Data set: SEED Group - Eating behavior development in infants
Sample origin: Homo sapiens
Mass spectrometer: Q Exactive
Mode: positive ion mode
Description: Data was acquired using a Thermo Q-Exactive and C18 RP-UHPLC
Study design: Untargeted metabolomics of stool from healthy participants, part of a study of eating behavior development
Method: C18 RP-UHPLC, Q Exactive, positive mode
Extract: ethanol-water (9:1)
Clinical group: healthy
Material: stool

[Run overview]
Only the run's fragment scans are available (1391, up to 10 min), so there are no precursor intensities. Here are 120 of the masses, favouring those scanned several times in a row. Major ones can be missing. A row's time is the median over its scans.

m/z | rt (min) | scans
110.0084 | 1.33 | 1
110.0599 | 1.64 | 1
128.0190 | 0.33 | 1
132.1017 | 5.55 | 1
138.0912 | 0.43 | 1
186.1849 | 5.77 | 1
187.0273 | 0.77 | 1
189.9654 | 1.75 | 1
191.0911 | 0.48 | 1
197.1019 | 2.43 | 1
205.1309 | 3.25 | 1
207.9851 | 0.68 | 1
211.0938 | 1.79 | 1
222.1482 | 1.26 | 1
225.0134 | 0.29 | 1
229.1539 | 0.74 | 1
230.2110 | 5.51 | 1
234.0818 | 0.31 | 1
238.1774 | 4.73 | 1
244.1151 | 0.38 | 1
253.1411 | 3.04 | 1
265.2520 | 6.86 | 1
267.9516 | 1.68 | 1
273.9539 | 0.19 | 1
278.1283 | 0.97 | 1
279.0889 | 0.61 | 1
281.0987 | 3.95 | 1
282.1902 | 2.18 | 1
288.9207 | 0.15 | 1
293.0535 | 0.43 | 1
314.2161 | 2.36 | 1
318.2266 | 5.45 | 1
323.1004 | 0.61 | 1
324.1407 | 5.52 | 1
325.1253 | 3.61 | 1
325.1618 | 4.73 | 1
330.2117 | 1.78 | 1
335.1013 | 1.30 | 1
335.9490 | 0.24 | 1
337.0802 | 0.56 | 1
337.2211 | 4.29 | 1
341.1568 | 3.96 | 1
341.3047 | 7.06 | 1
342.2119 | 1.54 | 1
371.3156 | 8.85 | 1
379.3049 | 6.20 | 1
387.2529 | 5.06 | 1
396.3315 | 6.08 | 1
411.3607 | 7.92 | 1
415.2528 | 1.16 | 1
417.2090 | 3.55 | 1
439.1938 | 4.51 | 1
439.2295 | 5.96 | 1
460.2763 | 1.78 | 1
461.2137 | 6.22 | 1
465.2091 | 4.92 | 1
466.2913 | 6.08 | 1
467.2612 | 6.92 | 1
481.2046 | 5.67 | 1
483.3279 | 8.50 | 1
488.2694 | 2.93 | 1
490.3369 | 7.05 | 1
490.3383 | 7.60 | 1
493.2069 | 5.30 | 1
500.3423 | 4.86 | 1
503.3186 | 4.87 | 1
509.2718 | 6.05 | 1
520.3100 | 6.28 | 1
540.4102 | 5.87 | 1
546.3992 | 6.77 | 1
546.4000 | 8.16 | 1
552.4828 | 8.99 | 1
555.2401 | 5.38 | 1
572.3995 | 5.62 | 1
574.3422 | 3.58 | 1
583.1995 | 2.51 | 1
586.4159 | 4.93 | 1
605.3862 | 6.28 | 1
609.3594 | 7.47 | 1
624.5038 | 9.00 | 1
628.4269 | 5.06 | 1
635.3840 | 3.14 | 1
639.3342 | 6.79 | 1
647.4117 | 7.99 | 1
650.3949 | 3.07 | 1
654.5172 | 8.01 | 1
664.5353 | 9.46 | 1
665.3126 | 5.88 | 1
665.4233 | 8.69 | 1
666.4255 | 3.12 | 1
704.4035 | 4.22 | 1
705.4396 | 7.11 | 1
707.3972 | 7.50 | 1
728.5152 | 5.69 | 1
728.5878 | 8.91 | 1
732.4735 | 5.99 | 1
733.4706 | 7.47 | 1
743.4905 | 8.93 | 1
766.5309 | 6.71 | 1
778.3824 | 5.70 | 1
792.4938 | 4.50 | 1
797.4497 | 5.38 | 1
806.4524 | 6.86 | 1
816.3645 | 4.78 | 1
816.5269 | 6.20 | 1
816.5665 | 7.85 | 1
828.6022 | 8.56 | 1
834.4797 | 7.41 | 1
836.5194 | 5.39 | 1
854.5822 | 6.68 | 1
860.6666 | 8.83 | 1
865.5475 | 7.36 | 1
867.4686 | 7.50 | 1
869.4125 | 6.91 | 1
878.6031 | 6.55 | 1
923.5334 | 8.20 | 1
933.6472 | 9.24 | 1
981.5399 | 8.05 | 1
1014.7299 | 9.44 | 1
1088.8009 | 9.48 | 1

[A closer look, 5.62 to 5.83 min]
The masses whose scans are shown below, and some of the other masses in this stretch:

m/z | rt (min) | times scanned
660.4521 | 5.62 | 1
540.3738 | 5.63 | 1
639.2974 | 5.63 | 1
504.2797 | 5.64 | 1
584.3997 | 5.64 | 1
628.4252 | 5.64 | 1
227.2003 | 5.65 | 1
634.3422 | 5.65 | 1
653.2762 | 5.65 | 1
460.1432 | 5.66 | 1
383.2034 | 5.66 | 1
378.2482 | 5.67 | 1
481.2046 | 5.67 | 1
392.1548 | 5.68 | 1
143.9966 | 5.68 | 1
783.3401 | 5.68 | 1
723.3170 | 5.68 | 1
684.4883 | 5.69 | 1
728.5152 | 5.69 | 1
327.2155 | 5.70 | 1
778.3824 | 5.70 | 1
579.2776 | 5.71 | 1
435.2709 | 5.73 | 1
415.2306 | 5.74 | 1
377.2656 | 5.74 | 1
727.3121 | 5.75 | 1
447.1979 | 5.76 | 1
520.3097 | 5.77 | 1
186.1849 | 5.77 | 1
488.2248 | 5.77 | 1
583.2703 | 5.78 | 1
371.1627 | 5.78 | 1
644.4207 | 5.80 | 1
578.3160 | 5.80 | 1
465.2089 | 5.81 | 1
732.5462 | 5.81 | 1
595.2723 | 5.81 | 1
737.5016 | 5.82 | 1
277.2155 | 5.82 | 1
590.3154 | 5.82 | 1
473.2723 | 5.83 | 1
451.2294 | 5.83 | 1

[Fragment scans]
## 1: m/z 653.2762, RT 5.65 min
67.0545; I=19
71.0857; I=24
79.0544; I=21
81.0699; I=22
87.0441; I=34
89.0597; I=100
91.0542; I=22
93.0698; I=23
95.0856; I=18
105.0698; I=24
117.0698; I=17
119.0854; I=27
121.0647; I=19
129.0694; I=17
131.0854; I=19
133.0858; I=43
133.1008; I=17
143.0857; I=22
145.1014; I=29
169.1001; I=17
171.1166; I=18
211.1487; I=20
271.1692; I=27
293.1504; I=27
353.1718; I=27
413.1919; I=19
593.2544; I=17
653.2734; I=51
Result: Precursor loses C2H4O2 to 593.2544. Low-mass fragments fit 171.1166 C13H15+, 145.1014 C11H13+, 143.0857 C11H11+, 131.0854 C10H11+, 129.0694 C10H9+, 119.0854 C9H11+, 117.0698 C9H9+, 105.0698 C8H9+, 95.0856 C7H11+, 93.0698 C7H9+, 91.0542 C7H7+, 89.0597 C4H9O2+, 87.0441 C4H7O2+, 81.0699 C6H9+, 79.0544 C6H7+, 71.0857 C5H11+, 67.0545 C5H7+. Ranked ion formulas (unconfirmed): C27H45N2O16+ 0.20; C25H50O17P+ 0.10.

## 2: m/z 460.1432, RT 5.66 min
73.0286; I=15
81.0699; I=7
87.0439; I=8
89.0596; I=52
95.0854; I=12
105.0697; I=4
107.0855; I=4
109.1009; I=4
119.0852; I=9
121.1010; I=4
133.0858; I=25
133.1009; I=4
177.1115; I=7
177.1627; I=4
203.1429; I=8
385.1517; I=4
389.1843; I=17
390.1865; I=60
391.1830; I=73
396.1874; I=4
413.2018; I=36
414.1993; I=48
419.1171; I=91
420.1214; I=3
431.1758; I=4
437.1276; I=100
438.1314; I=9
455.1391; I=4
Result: Low-mass fragments fit 119.0852 C9H11+, 95.0854 C7H11+, 89.0596 C4H9O2+, 87.0439 C4H7O2+, 81.0699 C6H9+, 73.0286 C3H5O2+.

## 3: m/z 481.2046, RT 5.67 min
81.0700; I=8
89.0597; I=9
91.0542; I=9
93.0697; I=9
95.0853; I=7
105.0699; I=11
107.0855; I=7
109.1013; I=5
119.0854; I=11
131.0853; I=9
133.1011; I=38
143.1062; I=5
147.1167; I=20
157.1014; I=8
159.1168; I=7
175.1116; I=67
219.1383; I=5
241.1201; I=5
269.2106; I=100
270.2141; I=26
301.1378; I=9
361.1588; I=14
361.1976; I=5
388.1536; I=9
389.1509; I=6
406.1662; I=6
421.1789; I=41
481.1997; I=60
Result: Low-mass fragments fit 159.1168 C12H15+, 157.1014 C12H13+, 147.1167 C11H15+, 131.0853 C10H11+, 119.0854 C9H11+, 109.1013 C8H13+, 107.0855 C8H11+, 105.0699 C8H9+, 95.0853 C7H11+, 93.0697 C7H9+, 91.0542 C7H7+, 89.0597 C4H9O2+, 81.0700 C6H9+.

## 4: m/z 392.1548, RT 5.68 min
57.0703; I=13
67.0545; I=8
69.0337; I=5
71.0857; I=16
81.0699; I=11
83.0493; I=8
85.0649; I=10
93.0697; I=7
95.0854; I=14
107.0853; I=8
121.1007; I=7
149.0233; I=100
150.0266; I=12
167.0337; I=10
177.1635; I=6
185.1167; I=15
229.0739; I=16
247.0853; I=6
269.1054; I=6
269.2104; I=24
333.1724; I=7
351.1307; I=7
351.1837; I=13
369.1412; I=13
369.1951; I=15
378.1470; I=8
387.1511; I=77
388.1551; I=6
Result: Low-mass fragments fit 121.1007 C9H13+, 107.0853 C8H11+, 95.0854 C7H11+, 93.0697 C7H9+, 81.0699 C6H9+, 71.0857 C5H11+, 67.0545 C5H7+, 57.0703 C4H9+.

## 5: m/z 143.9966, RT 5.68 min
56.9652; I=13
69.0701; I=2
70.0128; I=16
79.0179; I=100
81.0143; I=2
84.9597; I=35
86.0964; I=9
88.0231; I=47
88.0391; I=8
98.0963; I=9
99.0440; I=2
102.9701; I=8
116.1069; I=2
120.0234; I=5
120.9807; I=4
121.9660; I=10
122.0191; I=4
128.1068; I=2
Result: Low-mass fragments fit 79.0179 C5H3O+.

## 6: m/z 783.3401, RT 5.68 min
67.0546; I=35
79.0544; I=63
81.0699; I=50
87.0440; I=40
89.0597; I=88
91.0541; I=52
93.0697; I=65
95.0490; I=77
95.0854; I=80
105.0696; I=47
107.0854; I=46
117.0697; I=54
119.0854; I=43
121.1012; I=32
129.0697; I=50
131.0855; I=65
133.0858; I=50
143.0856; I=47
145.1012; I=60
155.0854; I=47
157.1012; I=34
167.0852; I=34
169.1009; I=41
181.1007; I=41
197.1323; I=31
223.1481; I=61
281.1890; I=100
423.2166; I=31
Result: Low-mass fragments fit 169.1009 C13H13+, 157.1012 C12H13+, 155.0854 C12H11+, 145.1012 C11H13+, 143.0856 C11H11+, 131.0855 C10H11+, 129.0697 C10H9+, 121.1012 C9H13+, 119.0854 C9H11+, 117.0697 C9H9+, 107.0854 C8H11+, 105.0696 C8H9+, 95.0854 C7H11+, 93.0697 C7H9+, 91.0541 C7H7+, 89.0597 C4H9O2+, 87.0440 C4H7O2+, 81.0699 C6H9+, 79.0544 C6H7+, 67.0546 C5H7+.

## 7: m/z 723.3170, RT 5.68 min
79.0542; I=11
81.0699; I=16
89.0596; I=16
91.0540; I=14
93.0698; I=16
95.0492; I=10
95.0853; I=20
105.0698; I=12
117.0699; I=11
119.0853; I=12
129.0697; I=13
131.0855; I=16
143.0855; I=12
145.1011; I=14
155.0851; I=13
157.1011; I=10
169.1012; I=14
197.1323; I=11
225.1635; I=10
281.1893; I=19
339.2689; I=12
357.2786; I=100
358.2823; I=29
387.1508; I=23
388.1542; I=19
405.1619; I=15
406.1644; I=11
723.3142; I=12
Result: Likely formula C34H52O15 ([M+Na]+, ion C34H52NaO15+). Another ion of the same compound would help confirm this.
Peaks:
- 723.3142: C34H52NaO15+ precursor
- 406.1644: C21H26O8+•
- 405.1619: C14H29O13+
- 387.1508: C14H27O12+
- 339.2689: C24H35O+
- 225.1635: C17H21+
- 197.1323: C15H17+
- 169.1012: C13H13+
- 157.1011: C12H13+
- 155.0851: C12H11+
- 145.1011: C11H13+
- 143.0855: C11H11+
- 131.0855: C10H11+
- 129.0697: C10H9+
- 119.0853: C9H11+
- 117.0699: C9H9+
- 105.0698: C8H9+
- 95.0853: C7H11+
- 95.0492: C6H7O+
- 93.0698: C7H9+
- 91.0540: C7H7+
- 89.0596: C4H9O2+
- 81.0699: C6H9+
- 79.0542: C6H7+

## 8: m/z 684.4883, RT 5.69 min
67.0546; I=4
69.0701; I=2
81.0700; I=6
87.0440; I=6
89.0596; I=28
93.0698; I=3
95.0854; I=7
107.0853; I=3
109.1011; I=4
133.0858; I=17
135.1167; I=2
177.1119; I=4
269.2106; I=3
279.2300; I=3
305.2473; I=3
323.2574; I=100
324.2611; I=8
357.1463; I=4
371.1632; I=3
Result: Low-mass fragments fit 95.0854 C7H11+, 89.0596 C4H9O2+, 87.0440 C4H7O2+, 81.0700 C6H9+. Ranked ion formulas (unconfirmed): C34H70NO12+ 0.10.

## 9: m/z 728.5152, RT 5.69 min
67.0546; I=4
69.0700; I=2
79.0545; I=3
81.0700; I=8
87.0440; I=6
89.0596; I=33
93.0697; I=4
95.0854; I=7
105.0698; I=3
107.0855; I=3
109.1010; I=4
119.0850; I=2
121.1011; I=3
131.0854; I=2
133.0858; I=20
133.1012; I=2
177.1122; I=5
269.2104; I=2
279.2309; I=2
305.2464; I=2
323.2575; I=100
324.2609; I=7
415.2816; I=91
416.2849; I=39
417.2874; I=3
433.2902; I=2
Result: Low-mass fragments fit 95.0854 C7H11+, 89.0596 C4H9O2+, 87.0440 C4H7O2+, 81.0700 C6H9+.

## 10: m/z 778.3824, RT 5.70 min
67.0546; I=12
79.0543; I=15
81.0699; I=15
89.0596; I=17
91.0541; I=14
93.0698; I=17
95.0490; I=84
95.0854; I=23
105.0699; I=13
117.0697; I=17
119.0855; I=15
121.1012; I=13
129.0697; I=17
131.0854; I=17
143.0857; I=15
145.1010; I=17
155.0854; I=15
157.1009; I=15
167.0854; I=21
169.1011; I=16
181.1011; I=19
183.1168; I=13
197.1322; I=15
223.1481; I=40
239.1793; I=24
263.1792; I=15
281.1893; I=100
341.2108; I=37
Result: Best ion formula, uncertain: C36H60NO17+.
Peaks:
- 341.2108: C22H29O3+
- 281.1893: C20H25O+
- 263.1792: C20H23+
- 239.1793: C18H23+
- 223.1481: C17H19+
- 197.1322: C15H17+
- 183.1168: C14H15+
- 181.1011: C14H13+
- 169.1011: C13H13+
- 167.0854: C13H11+
- 157.1009: C12H13+
- 155.0854: C12H11+
- 145.1010: C11H13+
- 143.0857: C11H11+
- 131.0854: C10H11+
- 129.0697: C10H9+
- 121.1012: C9H13+
- 119.0855: C9H11+
- 117.0697: C9H9+
- 105.0699: C8H9+
- 95.0854: C7H11+
- 95.0490: C6H7O+
- 93.0698: C7H9+
- 91.0541: C7H7+
- 89.0596: C4H9O2+
- 81.0699: C6H9+
- 79.0543: C6H7+
- 67.0546: C5H7+

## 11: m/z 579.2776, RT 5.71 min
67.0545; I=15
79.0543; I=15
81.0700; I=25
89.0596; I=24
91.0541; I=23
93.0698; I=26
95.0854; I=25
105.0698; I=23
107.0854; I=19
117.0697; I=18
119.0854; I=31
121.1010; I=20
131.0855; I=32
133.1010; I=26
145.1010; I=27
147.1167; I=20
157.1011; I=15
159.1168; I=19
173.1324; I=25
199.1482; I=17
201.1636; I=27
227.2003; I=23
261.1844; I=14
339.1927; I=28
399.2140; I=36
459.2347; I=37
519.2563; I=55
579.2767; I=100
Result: Best ion formula, uncertain: C28H44NaO11+.
Peaks:
- 579.2767: C28H44NaO11+ precursor
- 519.2563: C26H40NaO9+ loss of C2H4O2
- 399.2140: C22H32NaO5+ loss of C6H12O6
- 339.1927: C20H28NaO3+
- 261.1844: C17H25O2+
- 227.2003: C14H27O2+
- 201.1636: C15H21+
- 199.1482: C15H19+
- 173.1324: C13H17+
- 159.1168: C12H15+
- 157.1011: C12H13+
- 147.1167: C11H15+
- 145.1010: C11H13+
- 131.0855: C10H11+
- 121.1010: C9H13+
- 119.0854: C9H11+
- 117.0697: C9H9+
- 107.0854: C8H11+
- 105.0698: C8H9+
- 95.0854: C7H11+
- 93.0698: C7H9+
- 91.0541: C7H7+
- 89.0596: C4H9O2+
- 81.0700: C6H9+
- 79.0543: C6H7+
- 67.0545: C5H7+

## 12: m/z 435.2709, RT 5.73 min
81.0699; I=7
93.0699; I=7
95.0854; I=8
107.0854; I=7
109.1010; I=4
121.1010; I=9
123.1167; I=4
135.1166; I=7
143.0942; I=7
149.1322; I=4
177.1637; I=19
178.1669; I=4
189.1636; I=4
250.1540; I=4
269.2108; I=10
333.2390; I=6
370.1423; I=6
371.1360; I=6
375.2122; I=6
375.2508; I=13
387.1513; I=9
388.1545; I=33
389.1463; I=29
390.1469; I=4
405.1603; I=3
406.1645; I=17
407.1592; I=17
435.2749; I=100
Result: Precursor loses C2H4O2 to 375.2508. Low-mass fragments fit 149.1322 C11H17+, 135.1166 C10H15+, 123.1167 C9H15+, 121.1010 C9H13+, 109.1010 C8H13+, 107.0854 C8H11+, 95.0854 C7H11+, 93.0699 C7H9+, 81.0699 C6H9+.

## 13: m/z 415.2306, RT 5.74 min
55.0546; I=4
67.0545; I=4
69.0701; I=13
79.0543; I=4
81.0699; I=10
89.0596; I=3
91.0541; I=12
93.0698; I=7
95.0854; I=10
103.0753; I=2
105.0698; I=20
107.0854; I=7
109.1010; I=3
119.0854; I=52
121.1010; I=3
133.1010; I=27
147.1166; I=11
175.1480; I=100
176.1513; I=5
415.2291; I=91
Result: Likely formula C21H34O8 ([M+H]+, ion C21H35O8+).
Peaks:
- 415.2291: C21H35O8+ precursor
- 175.1480: C13H19+
- 147.1166: C11H15+
- 119.0854: C9H11+
- 107.0854: C8H11+
- 105.0698: C8H9+
- 95.0854: C7H11+
- 93.0698: C7H9+
- 91.0541: C7H7+
- 81.0699: C6H9+
- 69.0701: C5H9+
Candidates for C21H34O8 [M+H]+, with the chance of each:
- CC(=O)OC(C)C=CC1=C(C)CC(OC2OC(CO)C(O)C(O)C2O)CC1(C)C (in silico) 0.11
- something else 0.89

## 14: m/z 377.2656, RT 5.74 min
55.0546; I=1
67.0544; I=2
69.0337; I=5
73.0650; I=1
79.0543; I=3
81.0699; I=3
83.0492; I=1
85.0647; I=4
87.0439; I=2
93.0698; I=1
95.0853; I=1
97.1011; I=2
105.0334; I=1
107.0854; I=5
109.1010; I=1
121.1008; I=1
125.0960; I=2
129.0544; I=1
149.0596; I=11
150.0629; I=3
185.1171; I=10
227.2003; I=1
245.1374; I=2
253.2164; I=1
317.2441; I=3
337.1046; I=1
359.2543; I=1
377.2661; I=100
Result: Best ion formula, uncertain: C21H38NaO4+. This spectrum alone may not be enough to confirm it.
Peaks:
- 377.2661: C21H38NaO4+ precursor
- 359.2543: C21H36NaO3+ loss of H2O
- 317.2441: C19H34NaO2+ loss of C2H4O2
- 253.2164: C16H29O2+ loss of C5H9NaO2
- 227.2003: C14H27O2+ loss of C7H11NaO2
- 185.1171: C10H17O3+ loss of C11H21NaO
- 149.0596: C9H9O2+
- 129.0544: C6H9O3+
- 125.0960: C8H13O+
- 121.1008: C9H13+
- 109.1010: C8H13+
- 107.0854: C8H11+
- 105.0334: C7H5O+
- 97.1011: C7H13+
- 95.0853: C7H11+
- 93.0698: C7H9+
- 87.0439: C4H7O2+
- 85.0647: C5H9O+
- 83.0492: C5H7O+
- 81.0699: C6H9+
- 79.0543: C6H7+
- 73.0650: C4H9O+
- 69.0337: C4H5O+
- 67.0544: C5H7+
- 55.0546: C4H7+

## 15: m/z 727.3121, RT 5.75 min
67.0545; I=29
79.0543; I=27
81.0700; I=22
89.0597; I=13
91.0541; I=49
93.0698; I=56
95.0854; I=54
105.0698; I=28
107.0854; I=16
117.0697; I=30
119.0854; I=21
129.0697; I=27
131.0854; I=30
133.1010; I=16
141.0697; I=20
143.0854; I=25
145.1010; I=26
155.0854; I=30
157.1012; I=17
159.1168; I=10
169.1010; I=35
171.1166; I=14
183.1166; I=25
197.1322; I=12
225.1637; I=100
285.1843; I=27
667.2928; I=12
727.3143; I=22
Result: Precursor loses C2H4O2 to 667.2928. Low-mass fragments fit 171.1166 C13H15+, 169.1010 C13H13+, 159.1168 C12H15+, 157.1012 C12H13+, 155.0854 C12H11+, 145.1010 C11H13+, 143.0854 C11H11+, 141.0697 C11H9+, 131.0854 C10H11+, 129.0697 C10H9+, 119.0854 C9H11+, 117.0697 C9H9+, 107.0854 C8H11+, 105.0698 C8H9+, 95.0854 C7H11+, 93.0698 C7H9+, 91.0541 C7H7+, 89.0597 C4H9O2+, 81.0700 C6H9+, 79.0543 C6H7+, 67.0545 C5H7+. Ranked ion formulas (unconfirmed): C30H51N2O18+ 0.17; C42H47O11+ 0.12.

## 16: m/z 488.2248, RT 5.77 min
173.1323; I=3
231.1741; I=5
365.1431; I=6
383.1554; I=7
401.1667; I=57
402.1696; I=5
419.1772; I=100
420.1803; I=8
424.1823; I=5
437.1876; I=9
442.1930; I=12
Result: Ranked ion formulas (unconfirmed): C19H39NO11P+ 0.10.

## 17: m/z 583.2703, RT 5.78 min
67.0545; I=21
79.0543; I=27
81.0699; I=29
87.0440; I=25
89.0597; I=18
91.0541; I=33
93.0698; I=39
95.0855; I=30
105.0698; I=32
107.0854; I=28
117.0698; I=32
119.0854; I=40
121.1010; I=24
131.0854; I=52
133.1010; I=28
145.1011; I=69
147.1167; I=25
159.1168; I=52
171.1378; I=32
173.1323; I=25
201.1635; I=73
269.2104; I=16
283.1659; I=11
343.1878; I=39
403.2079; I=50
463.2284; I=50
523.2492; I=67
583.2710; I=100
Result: Likely formula C27H44O12 ([M+Na]+, ion C27H44NaO12+). Another ion of the same compound would help confirm this.
Peaks:
- 583.2710: C27H44NaO12+ precursor
- 523.2492: C25H40NaO10+ loss of C2H4O2
- 463.2284: C23H36NaO8+ loss of C4H8O4
- 403.2079: C21H32NaO6+ loss of C6H12O6
- 343.1878: C19H28NaO4+
- 283.1659: C17H24NaO2+
- 201.1635: C15H21+
- 173.1323: C13H17+
- 171.1378: C10H19O2+
- 159.1168: C12H15+
- 147.1167: C11H15+
- 145.1011: C11H13+
- 131.0854: C10H11+
- 121.1010: C9H13+
- 119.0854: C9H11+
- 117.0698: C9H9+
- 107.0854: C8H11+
- 105.0698: C8H9+
- 95.0855: C7H11+
- 93.0698: C7H9+
- 91.0541: C7H7+
- 89.0597: C4H9O2+
- 87.0440: C4H7O2+
- 81.0699: C6H9+
- 79.0543: C6H7+
- 67.0545: C5H7+

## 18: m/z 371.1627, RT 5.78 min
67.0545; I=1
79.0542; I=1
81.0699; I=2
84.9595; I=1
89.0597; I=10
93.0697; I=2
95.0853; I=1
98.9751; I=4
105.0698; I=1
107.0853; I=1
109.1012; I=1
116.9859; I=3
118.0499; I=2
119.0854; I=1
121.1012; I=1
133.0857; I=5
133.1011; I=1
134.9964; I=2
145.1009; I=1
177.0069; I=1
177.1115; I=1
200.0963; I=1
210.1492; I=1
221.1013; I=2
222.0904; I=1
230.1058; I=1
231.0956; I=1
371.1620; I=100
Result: Low-mass fragments fit 145.1009 C11H13+, 121.1012 C9H13+, 119.0854 C9H11+, 118.0499 C4H8NO3+, 109.1012 C8H13+, 107.0853 C8H11+, 105.0698 C8H9+, 95.0853 C7H11+, 93.0697 C7H9+, 89.0597 C4H9O2+, 81.0699 C6H9+, 79.0542 C6H7+, 67.0545 C5H7+.

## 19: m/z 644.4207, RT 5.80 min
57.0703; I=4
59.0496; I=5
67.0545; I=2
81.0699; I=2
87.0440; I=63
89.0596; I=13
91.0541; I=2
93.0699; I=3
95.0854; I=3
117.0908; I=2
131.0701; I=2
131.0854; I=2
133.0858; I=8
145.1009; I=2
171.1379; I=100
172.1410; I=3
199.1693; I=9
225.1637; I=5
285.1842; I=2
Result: Best ion formula, uncertain: C30H62NO13+.
Peaks:
- 225.1637: C17H21+
- 199.1693: C12H23O2+
- 171.1379: C10H19O2+
- 89.0596: C4H9O2+
- 87.0440: C4H7O2+
- 59.0496: C3H7O+
Candidates for C30H58O13 [M+NH4]+, with the chance of each:
- CCCCCCCC(=O)OCCOCCOCCOCCOCCOCCOCCOCCOCCOCCC(=O)OC 0.21
- CCCCCCCC(=O)OCCOCCOCCOCCOCCOCCOCCOCCOCCOCCOC(C)=O 0.07
- CCCCC(CC)C(=O)OCCOCCOCCOCCOCCOCCOCCOCCOCCOCCC(=O)OC 0.07
- CCCCC(CC)C(=O)OCCOCCOCCOCCOCCOCCOCCOCCOCCOCCOC(C)=O 0.03
- something else 0.62

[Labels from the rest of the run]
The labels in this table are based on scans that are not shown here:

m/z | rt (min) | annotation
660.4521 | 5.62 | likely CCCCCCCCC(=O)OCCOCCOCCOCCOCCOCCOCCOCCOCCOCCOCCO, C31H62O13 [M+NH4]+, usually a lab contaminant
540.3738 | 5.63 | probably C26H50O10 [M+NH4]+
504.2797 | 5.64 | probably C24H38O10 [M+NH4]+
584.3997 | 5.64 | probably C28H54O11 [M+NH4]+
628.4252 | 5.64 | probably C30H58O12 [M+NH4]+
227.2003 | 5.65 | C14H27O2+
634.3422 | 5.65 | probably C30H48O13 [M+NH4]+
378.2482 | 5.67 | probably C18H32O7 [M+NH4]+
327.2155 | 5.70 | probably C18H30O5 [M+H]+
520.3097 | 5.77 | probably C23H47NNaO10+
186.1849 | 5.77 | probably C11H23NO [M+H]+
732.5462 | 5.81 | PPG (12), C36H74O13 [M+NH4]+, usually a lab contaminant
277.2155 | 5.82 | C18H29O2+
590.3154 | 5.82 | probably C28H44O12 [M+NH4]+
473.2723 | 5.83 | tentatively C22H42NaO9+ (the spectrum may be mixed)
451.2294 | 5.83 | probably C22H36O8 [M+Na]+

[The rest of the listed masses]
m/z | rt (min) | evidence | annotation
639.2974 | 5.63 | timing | probably [M+Na]+ of the molecule that gives 634.3422 (C30H48O13)
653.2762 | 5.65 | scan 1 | unlabelled
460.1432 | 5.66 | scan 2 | unlabelled
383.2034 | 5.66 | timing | probably [M+Na]+ of the molecule that gives 378.2482 (C18H32O7)
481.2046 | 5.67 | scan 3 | unlabelled
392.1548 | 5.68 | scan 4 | unlabelled
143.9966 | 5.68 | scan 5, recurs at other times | unlabelled (perhaps background, or a peak's tail)
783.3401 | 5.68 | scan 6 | unlabelled
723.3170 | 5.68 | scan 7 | probably C34H52O15 [M+Na]+
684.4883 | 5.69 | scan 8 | unlabelled
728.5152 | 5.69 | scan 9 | unlabelled
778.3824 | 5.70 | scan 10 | tentatively C36H60NO17+
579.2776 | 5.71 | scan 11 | tentatively C28H44NaO11+
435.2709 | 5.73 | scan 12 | unlabelled
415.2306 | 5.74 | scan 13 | probably C21H34O8 [M+H]+
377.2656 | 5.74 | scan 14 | tentatively C21H38NaO4+
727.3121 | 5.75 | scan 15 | unlabelled
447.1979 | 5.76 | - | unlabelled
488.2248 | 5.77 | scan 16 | unlabelled
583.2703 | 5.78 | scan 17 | probably C27H44O12 [M+Na]+
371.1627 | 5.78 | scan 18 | unlabelled
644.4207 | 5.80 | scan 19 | tentatively C30H62NO13+
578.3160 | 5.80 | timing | probably [M+NH4]+ of the molecule that gives 583.2703 (C27H44O12)
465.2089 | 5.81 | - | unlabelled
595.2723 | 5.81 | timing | probably [M+Na]+ of the molecule that gives 590.3154 (C28H44O12)
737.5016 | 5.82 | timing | probably [M+Na]+ of the molecule that gives 732.5462 (PPG (12)), usually a lab contaminant

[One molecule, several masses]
- At 5.65 min, 2 masses probably come from one molecule, C30H48O13: 634.3422 [M+NH4]+ and 639.2974 [M+Na]+.
- At 5.67 min, 2 masses probably come from one molecule, C18H32O7: 378.2482 [M+NH4]+ and 383.2034 [M+Na]+.
- At 5.78 min, 2 masses probably come from one molecule, C27H44O12: 583.2703 [M+Na]+ and 578.3160 [M+NH4]+.
- At 5.81 min, 2 masses probably come from one molecule, PPG (12) (C36H74O13), usually a lab contaminant: 732.5462 [M+NH4]+ and 737.5016 [M+Na]+.
- At 5.82 min, 2 masses probably come from one molecule, C28H44O12: 590.3154 [M+NH4]+ and 595.2723 [M+Na]+.